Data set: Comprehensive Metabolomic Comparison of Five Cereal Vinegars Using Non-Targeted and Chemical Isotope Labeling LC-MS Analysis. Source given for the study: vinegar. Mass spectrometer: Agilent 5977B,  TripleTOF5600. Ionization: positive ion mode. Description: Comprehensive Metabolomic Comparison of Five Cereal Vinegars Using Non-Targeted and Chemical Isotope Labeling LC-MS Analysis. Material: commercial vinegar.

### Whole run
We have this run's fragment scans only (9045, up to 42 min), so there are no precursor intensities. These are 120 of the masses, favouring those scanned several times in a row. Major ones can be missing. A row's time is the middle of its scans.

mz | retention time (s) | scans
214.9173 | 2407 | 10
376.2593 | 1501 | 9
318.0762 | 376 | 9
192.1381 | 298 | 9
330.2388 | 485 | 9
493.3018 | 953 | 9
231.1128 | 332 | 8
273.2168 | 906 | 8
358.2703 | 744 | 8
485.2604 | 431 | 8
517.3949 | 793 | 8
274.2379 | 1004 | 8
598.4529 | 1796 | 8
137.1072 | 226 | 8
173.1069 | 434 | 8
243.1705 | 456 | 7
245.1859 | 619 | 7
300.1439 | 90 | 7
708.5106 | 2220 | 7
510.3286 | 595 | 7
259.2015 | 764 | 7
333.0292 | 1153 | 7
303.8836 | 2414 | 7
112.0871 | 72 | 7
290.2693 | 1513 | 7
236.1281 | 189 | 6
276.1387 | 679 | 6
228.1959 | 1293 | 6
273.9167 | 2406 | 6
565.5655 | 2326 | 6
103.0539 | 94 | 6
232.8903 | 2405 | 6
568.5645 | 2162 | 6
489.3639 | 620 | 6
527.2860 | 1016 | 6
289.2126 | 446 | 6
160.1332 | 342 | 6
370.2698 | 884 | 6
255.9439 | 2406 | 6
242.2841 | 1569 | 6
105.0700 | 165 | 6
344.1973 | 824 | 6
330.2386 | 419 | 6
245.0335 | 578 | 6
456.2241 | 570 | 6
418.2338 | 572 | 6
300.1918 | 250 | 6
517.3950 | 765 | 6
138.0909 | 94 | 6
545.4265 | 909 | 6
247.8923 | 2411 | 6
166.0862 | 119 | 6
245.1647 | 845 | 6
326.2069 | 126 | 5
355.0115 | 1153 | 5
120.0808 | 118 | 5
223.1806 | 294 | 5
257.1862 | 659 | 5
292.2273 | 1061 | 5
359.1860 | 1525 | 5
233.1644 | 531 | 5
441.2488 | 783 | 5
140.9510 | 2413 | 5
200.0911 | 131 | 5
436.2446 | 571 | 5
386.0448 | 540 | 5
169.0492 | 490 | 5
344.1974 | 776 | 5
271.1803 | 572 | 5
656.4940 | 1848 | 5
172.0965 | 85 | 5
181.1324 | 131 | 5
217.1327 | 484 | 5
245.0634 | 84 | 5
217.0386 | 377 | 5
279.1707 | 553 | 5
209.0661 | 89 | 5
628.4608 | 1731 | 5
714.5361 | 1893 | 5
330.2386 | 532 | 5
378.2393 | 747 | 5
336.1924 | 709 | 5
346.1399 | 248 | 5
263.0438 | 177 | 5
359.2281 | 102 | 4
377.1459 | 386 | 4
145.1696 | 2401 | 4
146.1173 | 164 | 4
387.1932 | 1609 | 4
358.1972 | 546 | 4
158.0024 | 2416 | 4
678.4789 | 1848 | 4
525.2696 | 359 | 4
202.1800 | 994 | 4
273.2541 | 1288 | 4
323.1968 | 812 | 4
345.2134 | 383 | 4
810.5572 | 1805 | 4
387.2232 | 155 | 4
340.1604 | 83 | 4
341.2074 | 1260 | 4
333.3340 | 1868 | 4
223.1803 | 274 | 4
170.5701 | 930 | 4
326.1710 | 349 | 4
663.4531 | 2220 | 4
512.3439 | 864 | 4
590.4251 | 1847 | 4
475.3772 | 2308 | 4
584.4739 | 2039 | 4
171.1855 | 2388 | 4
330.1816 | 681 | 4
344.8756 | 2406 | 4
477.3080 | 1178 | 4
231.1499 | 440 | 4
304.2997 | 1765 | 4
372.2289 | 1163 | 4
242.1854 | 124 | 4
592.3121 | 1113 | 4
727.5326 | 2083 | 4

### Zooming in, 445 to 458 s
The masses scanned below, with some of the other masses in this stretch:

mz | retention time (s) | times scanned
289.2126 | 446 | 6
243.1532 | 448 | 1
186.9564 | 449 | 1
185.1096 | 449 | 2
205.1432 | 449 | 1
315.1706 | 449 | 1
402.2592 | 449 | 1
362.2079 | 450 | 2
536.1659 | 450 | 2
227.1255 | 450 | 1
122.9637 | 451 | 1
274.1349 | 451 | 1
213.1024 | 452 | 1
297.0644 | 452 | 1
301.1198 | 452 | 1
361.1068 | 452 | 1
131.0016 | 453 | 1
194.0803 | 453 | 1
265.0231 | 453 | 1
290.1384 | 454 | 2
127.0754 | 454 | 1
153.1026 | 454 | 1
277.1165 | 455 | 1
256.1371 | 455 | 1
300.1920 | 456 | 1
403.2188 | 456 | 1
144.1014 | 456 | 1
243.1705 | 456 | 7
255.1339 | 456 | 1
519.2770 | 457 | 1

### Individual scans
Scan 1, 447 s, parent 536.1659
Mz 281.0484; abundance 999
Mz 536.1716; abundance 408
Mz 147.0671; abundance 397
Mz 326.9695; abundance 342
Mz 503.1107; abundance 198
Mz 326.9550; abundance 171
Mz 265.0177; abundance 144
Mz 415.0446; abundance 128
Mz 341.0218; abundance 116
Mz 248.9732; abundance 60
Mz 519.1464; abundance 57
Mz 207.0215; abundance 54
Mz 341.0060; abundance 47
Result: Reads as siloxane background ion.

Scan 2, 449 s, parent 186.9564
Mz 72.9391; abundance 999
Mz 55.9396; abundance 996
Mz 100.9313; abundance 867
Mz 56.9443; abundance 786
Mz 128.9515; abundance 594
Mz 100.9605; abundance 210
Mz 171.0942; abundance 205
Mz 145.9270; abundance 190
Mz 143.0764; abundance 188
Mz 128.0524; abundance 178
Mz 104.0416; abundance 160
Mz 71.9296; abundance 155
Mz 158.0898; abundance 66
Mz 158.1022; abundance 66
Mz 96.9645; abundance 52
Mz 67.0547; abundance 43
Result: Reads as inorganic or metal-containing ion.

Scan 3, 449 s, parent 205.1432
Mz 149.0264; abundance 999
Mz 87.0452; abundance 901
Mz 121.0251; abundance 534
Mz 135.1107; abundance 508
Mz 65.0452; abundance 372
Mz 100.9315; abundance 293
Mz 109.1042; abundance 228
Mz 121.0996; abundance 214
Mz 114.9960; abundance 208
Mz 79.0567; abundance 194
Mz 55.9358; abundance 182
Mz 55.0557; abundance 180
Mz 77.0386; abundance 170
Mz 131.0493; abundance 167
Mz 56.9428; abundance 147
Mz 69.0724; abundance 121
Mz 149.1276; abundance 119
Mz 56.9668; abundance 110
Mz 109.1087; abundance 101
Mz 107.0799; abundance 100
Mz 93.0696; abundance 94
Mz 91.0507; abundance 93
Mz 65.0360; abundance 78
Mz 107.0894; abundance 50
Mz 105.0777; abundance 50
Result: C10H21O4+; most likely C10H20O4 as [M+H]+. No structure assigned. Much of the strong signal is not assigned to this ion.

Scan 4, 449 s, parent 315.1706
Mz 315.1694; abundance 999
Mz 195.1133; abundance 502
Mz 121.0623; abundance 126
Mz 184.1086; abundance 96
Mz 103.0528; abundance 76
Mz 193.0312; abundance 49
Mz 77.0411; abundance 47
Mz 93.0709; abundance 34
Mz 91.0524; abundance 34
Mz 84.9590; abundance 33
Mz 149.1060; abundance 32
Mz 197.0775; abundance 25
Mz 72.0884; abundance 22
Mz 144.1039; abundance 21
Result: Low-mass fragments fit 93.0709 C7H9+. Ranked ion formulas (unconfirmed): C18H23N2O3+ 0.41. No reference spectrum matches.

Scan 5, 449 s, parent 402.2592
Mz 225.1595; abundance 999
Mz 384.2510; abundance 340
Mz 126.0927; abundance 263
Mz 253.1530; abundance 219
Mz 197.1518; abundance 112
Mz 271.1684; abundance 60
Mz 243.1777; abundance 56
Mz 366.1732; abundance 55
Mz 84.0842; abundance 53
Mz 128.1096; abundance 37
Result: Ion formula probably C19H36N3O6+.
Peak formulas, by exact mass: 126.0927 C7H12NO+; 225.1595 C12H21N2O2+; 384.2510 C19H34N3O5+ (H2O lost)

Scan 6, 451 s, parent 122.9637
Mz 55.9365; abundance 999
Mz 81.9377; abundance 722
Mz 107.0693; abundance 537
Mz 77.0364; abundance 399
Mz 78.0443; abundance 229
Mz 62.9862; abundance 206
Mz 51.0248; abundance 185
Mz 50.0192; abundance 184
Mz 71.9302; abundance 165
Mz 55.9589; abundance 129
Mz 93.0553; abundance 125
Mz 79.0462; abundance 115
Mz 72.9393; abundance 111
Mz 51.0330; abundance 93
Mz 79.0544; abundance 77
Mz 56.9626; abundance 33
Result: Reads as inorganic or metal-containing ion.

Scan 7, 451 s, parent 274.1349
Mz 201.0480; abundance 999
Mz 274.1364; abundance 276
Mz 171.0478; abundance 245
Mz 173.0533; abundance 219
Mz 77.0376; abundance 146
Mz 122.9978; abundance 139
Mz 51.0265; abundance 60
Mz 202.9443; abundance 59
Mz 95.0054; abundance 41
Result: Ranked ion formulas (unconfirmed): C17H21ClN+ 0.25. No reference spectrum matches.

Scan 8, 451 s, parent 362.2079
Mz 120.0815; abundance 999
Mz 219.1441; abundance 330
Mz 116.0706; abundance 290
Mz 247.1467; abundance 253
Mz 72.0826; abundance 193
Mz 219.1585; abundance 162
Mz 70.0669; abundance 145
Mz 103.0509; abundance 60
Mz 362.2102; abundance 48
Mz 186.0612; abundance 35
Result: C19H28N3O4+; most likely C19H27N3O4 as [M+H]+. No structure assigned. Likely class: Carboxylic acids and derivatives. This scan alone may not settle the call.
Peak formulas, by exact mass: 103.0509 C3H7N2O2+; 116.0706 C5H10NO2+; 120.0815 C8H10N+; 219.1585 C11H23O4+; 362.2102 precursor
Possible structures for C19H27N3O4 [M+H]+ (probability): 8% Phe-Val-Pro, CC(C)C(NC(=O)C(N)Cc1ccccc1)C(=O)N1CCCC1C(=O)O; 6% Val-Phe-Pro, CC(C)C(N)C(=O)NC(Cc1ccccc1)C(=O)N1CCCC1C(=O)O; 86% not listed

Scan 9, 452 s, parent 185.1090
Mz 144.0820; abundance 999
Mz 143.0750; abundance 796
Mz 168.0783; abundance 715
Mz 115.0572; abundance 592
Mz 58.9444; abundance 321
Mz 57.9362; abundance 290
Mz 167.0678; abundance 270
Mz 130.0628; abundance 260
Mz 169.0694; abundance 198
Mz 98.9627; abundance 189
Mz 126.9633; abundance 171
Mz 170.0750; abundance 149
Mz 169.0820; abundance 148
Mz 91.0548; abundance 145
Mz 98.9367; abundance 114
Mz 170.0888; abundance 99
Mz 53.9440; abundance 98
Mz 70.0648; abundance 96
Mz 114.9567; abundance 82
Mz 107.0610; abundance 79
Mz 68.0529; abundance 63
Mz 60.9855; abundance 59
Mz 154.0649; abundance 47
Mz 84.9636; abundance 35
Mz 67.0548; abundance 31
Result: Low-mass fragments fit 144.0820 C10H10N+, 91.0548 C7H7+, 70.0648 C4H8N+. No confident formula. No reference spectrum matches.

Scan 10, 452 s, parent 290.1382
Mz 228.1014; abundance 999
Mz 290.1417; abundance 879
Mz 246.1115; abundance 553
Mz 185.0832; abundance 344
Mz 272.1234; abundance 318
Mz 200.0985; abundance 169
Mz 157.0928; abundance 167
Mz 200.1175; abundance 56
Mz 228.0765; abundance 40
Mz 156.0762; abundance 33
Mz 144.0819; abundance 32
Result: Ranked ion formulas (unconfirmed): C16H20NO4+ 0.88. If right, neutral C16H19NO4, [M+H]+. Assuming C16H20NO4+: fragments: 246.1115 C14H16NO3+, 228.1014 C14H14NO2+. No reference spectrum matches.

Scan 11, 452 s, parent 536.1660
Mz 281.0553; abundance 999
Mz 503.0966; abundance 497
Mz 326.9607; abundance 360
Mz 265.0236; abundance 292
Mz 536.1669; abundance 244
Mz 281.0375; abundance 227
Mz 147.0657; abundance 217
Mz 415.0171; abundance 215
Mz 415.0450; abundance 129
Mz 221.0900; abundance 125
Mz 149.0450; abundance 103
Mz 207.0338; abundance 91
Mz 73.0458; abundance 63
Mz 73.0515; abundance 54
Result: Reads as siloxane background ion. This scan alone may not settle the call.

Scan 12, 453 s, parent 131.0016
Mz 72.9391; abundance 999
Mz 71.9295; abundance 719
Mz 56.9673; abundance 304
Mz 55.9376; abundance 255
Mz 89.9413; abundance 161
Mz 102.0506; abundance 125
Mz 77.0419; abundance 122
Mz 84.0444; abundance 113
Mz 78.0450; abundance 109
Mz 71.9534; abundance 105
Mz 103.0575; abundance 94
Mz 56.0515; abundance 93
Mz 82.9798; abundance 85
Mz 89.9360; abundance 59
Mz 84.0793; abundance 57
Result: Reads as inorganic or metal-containing ion.

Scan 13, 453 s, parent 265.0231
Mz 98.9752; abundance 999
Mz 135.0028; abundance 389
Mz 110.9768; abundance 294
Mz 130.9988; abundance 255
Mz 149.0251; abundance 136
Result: Ranked ion formulas (unconfirmed): C6H9N4O6S+ 0.13. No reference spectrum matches.

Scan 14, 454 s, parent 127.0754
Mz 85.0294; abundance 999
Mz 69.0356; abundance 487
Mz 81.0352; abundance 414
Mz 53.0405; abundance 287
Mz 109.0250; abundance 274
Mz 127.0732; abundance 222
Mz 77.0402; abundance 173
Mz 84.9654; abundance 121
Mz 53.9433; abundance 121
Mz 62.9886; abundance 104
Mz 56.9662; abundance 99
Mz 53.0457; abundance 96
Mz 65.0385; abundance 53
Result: C7H11O2+; most likely C7H10O2 as [M+H]+. No structure assigned. Much of the strong signal is not assigned to this ion.

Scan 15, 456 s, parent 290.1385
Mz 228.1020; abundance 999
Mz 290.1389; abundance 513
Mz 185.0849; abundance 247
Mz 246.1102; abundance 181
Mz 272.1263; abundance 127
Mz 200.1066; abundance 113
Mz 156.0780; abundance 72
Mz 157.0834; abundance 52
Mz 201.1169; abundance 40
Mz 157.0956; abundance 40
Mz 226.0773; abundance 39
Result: C16H20NO4+; most likely C16H19NO4 as [M+H]+. No structure assigned.
Peak formulas, by exact mass: 185.0849 C12H11NO+•; 200.1066 C13H14NO+ (C3H6O3 lost); 228.1020 C14H14NO2+ (C2H6O2 lost); 290.1389 precursor

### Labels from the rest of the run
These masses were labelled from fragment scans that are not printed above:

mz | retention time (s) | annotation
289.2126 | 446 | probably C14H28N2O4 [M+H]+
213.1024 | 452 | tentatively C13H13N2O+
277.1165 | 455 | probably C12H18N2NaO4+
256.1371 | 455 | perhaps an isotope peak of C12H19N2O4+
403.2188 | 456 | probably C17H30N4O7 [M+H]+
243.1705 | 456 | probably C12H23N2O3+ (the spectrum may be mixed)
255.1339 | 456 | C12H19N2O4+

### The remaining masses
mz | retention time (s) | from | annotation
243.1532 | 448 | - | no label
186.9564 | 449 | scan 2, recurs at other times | probably an inorganic or metal-containing ion (perhaps background, or a peak's tail)
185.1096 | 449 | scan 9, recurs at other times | no label (perhaps background, or a peak's tail)
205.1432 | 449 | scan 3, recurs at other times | probably C10H20O4 [M+H]+ (the spectrum may be mixed) (perhaps background, or a peak's tail)
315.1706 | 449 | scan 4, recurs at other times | no label (perhaps background, or a peak's tail)
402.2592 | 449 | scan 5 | tentatively C19H36N3O6+
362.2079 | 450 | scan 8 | probably C19H27N3O4 [M+H]+
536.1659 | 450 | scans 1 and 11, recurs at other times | probably a siloxane background ion (perhaps background, or a peak's tail)
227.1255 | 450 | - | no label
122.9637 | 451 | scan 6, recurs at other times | probably an inorganic or metal-containing ion (perhaps background, or a peak's tail)
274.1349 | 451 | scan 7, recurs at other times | no label (perhaps background, or a peak's tail)
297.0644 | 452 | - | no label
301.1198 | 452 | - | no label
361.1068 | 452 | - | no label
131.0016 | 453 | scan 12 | probably an inorganic or metal-containing ion
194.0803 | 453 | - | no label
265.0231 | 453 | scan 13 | no label
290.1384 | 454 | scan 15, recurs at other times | probably C16H19NO4 [M+H]+ (perhaps background, or a peak's tail)
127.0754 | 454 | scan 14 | probably C7H10O2 [M+H]+ (the spectrum may be mixed)
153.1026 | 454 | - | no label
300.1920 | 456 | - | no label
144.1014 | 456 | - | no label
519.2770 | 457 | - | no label